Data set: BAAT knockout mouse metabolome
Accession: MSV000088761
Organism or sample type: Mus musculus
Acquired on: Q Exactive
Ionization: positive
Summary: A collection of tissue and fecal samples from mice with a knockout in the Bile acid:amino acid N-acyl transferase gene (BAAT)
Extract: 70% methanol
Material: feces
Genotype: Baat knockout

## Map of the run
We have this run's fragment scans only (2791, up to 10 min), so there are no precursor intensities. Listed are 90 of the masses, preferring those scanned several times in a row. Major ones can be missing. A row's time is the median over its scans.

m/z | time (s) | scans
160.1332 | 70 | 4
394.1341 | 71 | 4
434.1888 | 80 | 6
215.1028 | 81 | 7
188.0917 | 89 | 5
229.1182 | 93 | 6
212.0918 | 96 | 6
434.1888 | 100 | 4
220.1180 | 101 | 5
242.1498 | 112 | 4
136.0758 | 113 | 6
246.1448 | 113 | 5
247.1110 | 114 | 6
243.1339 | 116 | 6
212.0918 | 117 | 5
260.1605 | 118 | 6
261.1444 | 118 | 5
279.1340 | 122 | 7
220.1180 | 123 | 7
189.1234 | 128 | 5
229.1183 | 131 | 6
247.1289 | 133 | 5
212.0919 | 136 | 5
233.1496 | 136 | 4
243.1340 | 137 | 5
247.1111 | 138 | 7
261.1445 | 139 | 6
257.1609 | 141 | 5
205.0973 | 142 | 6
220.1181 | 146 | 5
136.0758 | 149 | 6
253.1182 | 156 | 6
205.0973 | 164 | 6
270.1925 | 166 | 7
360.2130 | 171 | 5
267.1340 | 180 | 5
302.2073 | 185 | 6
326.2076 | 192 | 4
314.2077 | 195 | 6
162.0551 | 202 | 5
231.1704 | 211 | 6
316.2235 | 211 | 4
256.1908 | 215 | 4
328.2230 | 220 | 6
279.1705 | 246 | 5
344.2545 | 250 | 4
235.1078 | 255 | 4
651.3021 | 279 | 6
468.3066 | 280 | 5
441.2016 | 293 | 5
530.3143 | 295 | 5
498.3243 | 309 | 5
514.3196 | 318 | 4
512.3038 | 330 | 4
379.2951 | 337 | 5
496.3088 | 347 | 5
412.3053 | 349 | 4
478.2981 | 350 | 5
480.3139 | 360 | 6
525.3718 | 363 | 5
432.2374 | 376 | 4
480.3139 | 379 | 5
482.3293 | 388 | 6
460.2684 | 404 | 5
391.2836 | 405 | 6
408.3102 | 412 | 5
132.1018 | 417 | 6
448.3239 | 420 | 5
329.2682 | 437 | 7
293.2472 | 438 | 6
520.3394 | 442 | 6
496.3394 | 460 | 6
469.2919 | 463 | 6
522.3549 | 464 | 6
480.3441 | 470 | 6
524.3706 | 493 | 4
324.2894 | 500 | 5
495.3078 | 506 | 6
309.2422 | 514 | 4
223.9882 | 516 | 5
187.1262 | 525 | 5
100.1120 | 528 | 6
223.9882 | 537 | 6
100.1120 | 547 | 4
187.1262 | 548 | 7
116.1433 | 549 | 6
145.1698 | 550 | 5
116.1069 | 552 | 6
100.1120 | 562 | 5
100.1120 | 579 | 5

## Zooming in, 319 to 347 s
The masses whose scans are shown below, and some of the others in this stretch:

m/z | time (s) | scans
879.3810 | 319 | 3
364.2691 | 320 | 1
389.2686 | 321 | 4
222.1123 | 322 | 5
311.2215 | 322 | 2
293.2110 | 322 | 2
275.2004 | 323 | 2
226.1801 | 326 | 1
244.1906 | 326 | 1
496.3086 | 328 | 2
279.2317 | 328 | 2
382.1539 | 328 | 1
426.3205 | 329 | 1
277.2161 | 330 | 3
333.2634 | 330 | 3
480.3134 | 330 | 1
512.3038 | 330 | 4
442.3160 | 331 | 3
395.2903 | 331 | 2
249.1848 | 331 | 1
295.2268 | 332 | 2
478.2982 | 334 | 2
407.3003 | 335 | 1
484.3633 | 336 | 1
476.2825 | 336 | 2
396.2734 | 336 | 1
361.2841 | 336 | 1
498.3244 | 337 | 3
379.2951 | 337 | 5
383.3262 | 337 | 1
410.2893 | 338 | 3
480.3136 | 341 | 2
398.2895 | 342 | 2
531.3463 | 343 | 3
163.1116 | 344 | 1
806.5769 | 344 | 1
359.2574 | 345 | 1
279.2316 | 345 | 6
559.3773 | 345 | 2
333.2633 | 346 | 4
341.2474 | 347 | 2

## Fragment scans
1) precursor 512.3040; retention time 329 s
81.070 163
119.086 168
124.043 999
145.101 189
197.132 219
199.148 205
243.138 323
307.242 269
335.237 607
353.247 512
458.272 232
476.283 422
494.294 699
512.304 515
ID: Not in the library, but it fragments like (((3a,7a)-3,7-dihydroxy-12-oxo-24-oxocholan-24-yl)amino)ethanesulfonic acid (CC(CCC(=O)NCCS(=O)(=O)O)C1CCC2C3C(O)CC4CC(O)CCC4(C)C3CC(=O)C12C) offset by -1.9793 = +CH2 -O. So [M+H]+ of C27H45NO6S. The formula is firmer than the structure.
Peak assignments:
512.304: precursor
353.247: C24H33O2+
335.237: C24H31O+
243.138: C16H19O2+
199.148: C15H19+
197.132: C15H17+
145.101: C11H13+
124.043: C3H10NO2S+
119.086: C9H11+
81.070: C6H9+

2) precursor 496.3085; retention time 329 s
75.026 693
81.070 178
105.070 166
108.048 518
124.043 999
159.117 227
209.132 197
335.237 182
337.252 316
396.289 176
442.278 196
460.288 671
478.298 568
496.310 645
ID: Best ion formula, uncertain: C27H46NO5S+. Likely class: Steroids and steroid derivatives.
Peak assignments:
496.310: precursor
478.298: C27H44NO4S+
460.288: C27H42NO3S+
442.278: C27H40NO2S+
396.289: C26H38NO2+
337.252: C24H33O+
335.237: C24H31O+
209.132: C16H17+
159.117: C12H15+
124.043: C3H10NO2S+
108.048: C3H10NOS+
105.070: C8H9+
81.070: C6H9+
75.026: C3H7S+

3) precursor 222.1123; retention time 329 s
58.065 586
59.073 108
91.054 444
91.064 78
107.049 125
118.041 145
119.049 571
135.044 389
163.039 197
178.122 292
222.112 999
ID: Ion formula C12H16NO3+; adduct and structure open.
Peak assignments:
222.112: precursor
178.122: C11H16NO+
163.039: C9H7O3+
135.044: C8H7O2+
119.049: C8H7O+
118.041: C8H6O+•
107.049: C7H7O+
91.054: C7H7+
58.065: C3H8N+

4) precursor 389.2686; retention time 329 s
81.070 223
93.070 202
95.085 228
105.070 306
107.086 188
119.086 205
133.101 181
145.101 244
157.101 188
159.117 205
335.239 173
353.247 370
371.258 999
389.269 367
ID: Ion formula C24H37O4+; adduct and structure open. Likely class: Steroids and steroid derivatives. Possibly formed in the source.
Peak assignments:
389.269: precursor
371.258: C24H35O3+
353.247: C24H33O2+
159.117: C12H15+
157.101: C12H13+
145.101: C11H13+
133.101: C10H13+
119.086: C9H11+
107.086: C8H11+
105.070: C8H9+
95.085: C7H11+
93.070: C7H9+
81.070: C6H9+

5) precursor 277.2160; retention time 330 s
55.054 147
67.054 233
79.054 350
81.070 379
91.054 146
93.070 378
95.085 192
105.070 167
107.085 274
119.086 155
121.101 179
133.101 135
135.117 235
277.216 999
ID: Ion formula C18H29O2+; adduct and structure open.
Peak assignments:
277.216: precursor
135.117: C10H15+
133.101: C10H13+
121.101: C9H13+
119.086: C9H11+
107.085: C8H11+
105.070: C8H9+
95.085: C7H11+
93.070: C7H9+
91.054: C7H7+
81.070: C6H9+
79.054: C6H7+
67.054: C5H7+
55.054: C4H7+

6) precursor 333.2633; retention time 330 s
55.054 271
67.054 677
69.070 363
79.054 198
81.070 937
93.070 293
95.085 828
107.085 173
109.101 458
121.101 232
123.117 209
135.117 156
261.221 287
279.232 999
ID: Likely formula C18H36O5 ([M+H]+, ion C18H37O5+). Likely class: Fatty Acyls.
Structure candidates for C18H36O5 [M+H]+, most likely first:
CCCCCC(O)C(O)CC(O)CCCCCCCCC(=O)O (in silico) 5%
9,10,13-trihydroxystearic acid, CCCCCC(O)CCC(O)C(O)CCCCCCCC(=O)O 4%
9,12,13-trihydroxyoctadecanoic acid, CCCCCC(O)C(O)CCC(O)CCCCCCCC(=O)O (in silico) 3%
none of these 88%
Peak assignments:
279.232: C18H31O2+
261.221: C18H29O+
135.117: C10H15+
123.117: C9H15+
121.101: C9H13+
109.101: C8H13+
107.085: C8H11+
95.085: C7H11+
93.070: C7H9+
81.070: C6H9+
79.054: C6H7+
69.070: C5H9+
67.054: C5H7+
55.054: C4H7+

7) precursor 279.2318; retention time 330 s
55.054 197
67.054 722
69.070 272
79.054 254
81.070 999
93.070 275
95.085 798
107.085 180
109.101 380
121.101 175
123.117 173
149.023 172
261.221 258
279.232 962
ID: Ion formula C18H31O2+; adduct and structure open.
Peak assignments:
279.232: precursor
261.221: C18H29O+
123.117: C9H15+
121.101: C9H13+
109.101: C8H13+
107.085: C8H11+
95.085: C7H11+
93.070: C7H9+
81.070: C6H9+
79.054: C6H7+
69.070: C5H9+
67.054: C5H7+
55.054: C4H7+

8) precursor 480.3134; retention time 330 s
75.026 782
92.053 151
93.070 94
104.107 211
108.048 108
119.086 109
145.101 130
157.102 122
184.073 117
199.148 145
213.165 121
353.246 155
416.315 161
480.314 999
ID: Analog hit: a known compound | CSCCNC1CCC2(C)C(C1)CC(O)C1C2CC(O)C2(C)C(C(C)CCC(=O)O)CCC12 | [M+H]+ | delta -2.0157 | -H2. Ion C27H46NO4S+, neutral C27H45NO4S. The formula is firmer than the structure.
Peak assignments:
480.314: precursor
353.246: C24H33O2+
213.165: C16H21+
199.148: C15H19+
157.102: C12H13+
145.101: C11H13+
119.086: C9H11+
93.070: C7H9+
92.053: C3H10NS+
75.026: C3H7S+

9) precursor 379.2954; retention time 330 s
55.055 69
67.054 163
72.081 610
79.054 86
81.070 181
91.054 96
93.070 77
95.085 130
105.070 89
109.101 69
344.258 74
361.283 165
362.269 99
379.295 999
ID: Likely formula C22H38N2O3 ([M+H]+, ion C22H39N2O3+).
Peak assignments:
379.295: precursor
362.269: C22H36NO3+
344.258: C22H34NO2+
109.101: C8H13+
105.070: C8H9+
95.085: C7H11+
93.070: C7H9+
91.054: C7H7+
81.070: C6H9+
79.054: C6H7+
72.081: C4H10N+
67.054: C5H7+
55.055: C4H7+

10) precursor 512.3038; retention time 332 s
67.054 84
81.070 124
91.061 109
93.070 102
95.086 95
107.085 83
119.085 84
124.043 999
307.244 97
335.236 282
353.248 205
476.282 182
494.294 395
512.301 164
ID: Ion formula C27H46NO6S+; adduct and structure open. Likely class: Steroids and steroid derivatives.
Peak assignments:
512.301: precursor
494.294: C27H44NO5S+
476.282: C27H42NO4S+
353.248: C24H33O2+
335.236: C24H31O+
124.043: C3H10NO2S+
119.085: C9H11+
107.085: C8H11+
95.086: C7H11+
93.070: C7H9+
81.070: C6H9+
67.054: C5H7+

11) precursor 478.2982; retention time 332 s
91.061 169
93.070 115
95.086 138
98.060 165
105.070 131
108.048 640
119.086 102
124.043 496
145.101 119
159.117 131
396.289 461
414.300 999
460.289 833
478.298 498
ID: Best ion formula, uncertain: C27H44NO4S+. Likely class: Steroids and steroid derivatives.
Peak assignments:
478.298: precursor
460.289: C27H42NO3S+
414.300: C26H40NO3+
396.289: C26H38NO2+
159.117: C12H15+
145.101: C11H13+
124.043: C3H10NO2S+
119.086: C9H11+
108.048: C3H10NOS+
105.070: C8H9+
98.060: C5H8NO+
95.086: C7H11+
93.070: C7H9+

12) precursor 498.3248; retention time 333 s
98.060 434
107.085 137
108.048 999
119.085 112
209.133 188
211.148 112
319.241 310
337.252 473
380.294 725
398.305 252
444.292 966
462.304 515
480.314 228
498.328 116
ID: Ion formula C27H48NO5S+; adduct and structure open. Likely class: Steroids and steroid derivatives.
Peak assignments:
498.328: precursor
480.314: C27H46NO4S+
462.304: C27H44NO3S+
444.292: C27H42NO2S+
398.305: C26H40NO2+
380.294: C26H38NO+
337.252: C24H33O+
319.241: C24H31+
211.148: C16H19+
209.133: C16H17+
119.085: C9H11+
108.048: C3H10NOS+
107.085: C8H11+
98.060: C5H8NO+

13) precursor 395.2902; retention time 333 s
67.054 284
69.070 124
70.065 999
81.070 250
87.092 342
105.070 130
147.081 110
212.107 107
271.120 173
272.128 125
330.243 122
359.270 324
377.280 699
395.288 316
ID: Ion formula C22H39N2O4+; adduct and structure open.
Peak assignments:
395.288: precursor
377.280: C22H37N2O3+
359.270: C22H35N2O2+
330.243: C21H32NO2+
212.107: C14H14NO+
147.081: C10H11O+
105.070: C8H9+
87.092: C4H11N2+
81.070: C6H9+
70.065: C4H8N+
69.070: C5H9+
67.054: C5H7+

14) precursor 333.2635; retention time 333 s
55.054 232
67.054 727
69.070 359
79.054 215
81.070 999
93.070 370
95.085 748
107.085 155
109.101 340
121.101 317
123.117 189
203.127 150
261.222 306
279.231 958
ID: Likely formula C18H36O5 ([M+H]+, ion C18H37O5+). Likely class: Fatty Acyls.
Structure candidates for C18H36O5 [M+H]+, most likely first:
CCCCCC(O)C(O)CC(O)CCCCCCCCC(=O)O (in silico) 5%
9,10,13-trihydroxystearic acid, CCCCCC(O)CCC(O)C(O)CCCCCCCC(=O)O 4%
9,12,13-trihydroxyoctadecanoic acid, CCCCCC(O)C(O)CCC(O)CCCCCCCC(=O)O (in silico) 3%
none of these 88%
Peak assignments:
279.231: C18H31O2+
261.222: C18H29O+
203.127: C10H19O4+
123.117: C9H15+
121.101: C9H13+
109.101: C8H13+
107.085: C8H11+
95.085: C7H11+
93.070: C7H9+
81.070: C6H9+
79.054: C6H7+
69.070: C5H9+
67.054: C5H7+
55.054: C4H7+

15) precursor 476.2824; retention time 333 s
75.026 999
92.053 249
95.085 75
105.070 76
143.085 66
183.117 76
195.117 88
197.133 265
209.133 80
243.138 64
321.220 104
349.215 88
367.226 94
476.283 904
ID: Ion formula C27H42NO4S+; adduct and structure open.
Peak assignments:
476.283: precursor
367.226: C24H31O3+
349.215: C24H29O2+
321.220: C23H29O+
243.138: C16H19O2+
209.133: C16H17+
197.133: C15H17+
195.117: C15H15+
183.117: C14H15+
143.085: C11H11+
105.070: C8H9+
95.085: C7H11+
92.053: C3H10NS+
75.026: C3H7S+

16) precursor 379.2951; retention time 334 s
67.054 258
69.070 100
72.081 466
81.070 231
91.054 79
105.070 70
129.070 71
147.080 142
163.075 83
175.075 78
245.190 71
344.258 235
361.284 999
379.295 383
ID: Likely formula C22H38N2O3 ([M+H]+, ion C22H39N2O3+).
Peak assignments:
379.295: precursor
361.284: C22H37N2O2+
344.258: C22H34NO2+
245.190: C17H25O+
175.075: C11H11O2+
163.075: C10H11O2+
147.080: C10H11O+
129.070: C10H9+
105.070: C8H9+
91.054: C7H7+
81.070: C6H9+
72.081: C4H10N+
69.070: C5H9+
67.054: C5H7+

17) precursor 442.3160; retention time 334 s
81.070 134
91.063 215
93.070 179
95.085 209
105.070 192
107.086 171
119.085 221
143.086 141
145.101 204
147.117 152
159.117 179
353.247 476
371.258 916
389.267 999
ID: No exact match. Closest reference: 3-Dehydrocholic acid, CC(CCC(=O)O)C1CCC2C3C(O)CC4CC(=O)CCC4(C)C3CC(O)C12C ([M+NH4]+ 424.3057), shifted by +18.0106 (+H2O). Ion formula C24H44NO6+. The scaffold is a hypothesis.
Peak assignments:
389.267: C24H37O4+
371.258: C24H35O3+
353.247: C24H33O2+
159.117: C12H15+
147.117: C11H15+
145.101: C11H13+
143.086: C11H11+
119.085: C9H11+
107.086: C8H11+
105.070: C8H9+
95.085: C7H11+
93.070: C7H9+
81.070: C6H9+

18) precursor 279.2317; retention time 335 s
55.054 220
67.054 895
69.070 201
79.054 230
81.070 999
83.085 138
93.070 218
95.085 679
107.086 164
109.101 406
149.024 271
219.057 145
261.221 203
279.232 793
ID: Ion formula C18H31O2+; adduct and structure open. Likely class: Fatty Acyls.
Peak assignments:
279.232: precursor
261.221: C18H29O+
109.101: C8H13+
107.086: C8H11+
95.085: C7H11+
93.070: C7H9+
83.085: C6H11+
81.070: C6H9+
79.054: C6H7+
69.070: C5H9+
67.054: C5H7+
55.054: C4H7+

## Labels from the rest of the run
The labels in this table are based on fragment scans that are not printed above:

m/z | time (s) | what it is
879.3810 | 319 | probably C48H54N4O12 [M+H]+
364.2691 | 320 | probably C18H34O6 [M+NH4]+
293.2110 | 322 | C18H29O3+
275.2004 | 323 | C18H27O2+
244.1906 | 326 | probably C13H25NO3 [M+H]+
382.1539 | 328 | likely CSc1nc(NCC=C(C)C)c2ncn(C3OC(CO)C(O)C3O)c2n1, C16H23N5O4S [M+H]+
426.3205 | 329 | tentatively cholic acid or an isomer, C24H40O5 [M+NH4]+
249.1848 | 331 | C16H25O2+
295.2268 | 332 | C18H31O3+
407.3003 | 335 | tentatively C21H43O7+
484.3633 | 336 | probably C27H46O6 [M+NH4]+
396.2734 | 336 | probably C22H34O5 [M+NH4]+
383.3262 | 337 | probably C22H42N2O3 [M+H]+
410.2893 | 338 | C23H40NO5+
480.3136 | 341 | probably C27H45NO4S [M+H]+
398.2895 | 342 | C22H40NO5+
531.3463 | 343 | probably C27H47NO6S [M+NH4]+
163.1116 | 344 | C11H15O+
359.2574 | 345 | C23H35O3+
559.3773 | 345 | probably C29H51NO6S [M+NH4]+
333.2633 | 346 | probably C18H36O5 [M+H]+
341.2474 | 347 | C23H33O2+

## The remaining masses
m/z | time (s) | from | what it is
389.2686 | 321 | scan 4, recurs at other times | C24H37O4+ (perhaps background, or a peak's tail)
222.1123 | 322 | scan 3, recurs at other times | C12H16NO3+ (perhaps background, or a peak's tail)
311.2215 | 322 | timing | probably [M+H-2H2O]+ of the molecule that gives 364.2691 (C18H34O6)
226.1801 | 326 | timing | probably [M+H-H2O]+ of the molecule that gives 244.1906 (C13H25NO3)
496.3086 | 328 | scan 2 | tentatively C27H46NO5S+
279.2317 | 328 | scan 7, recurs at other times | C18H31O2+ (perhaps background, or a peak's tail)
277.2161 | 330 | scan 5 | C18H29O2+
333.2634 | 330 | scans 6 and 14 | probably C18H36O5 [M+H]+
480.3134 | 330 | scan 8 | probably C27H45NO4S [M+H]+
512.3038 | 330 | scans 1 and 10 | probably C27H45NO6S [M+H]+
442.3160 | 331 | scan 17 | C24H44NO6+
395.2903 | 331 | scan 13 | C22H39N2O4+
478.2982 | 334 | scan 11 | tentatively C27H44NO4S+
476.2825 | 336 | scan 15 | C27H42NO4S+
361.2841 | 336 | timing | probably [M+H-H2O]+ of the molecule that gives 379.2951 (C22H38N2O3)
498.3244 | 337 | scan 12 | C27H48NO5S+
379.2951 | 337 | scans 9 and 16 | probably C22H38N2O3 [M+H]+
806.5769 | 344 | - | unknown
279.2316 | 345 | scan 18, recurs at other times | C18H31O2+ (perhaps background, or a peak's tail)

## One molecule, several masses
- At 320 s, 2 masses probably come from one molecule, C18H34O6: 364.2691 [M+NH4]+ and 311.2215 [M+H-2H2O]+.
- At 326 s, 2 masses probably come from one molecule, C13H25NO3: 244.1906 [M+H]+ and 226.1801 [M+H-H2O]+.
- At 337 s, 2 masses probably come from one molecule, C22H38N2O3: 379.2951 [M+H]+ and 361.2841 [M+H-H2O]+.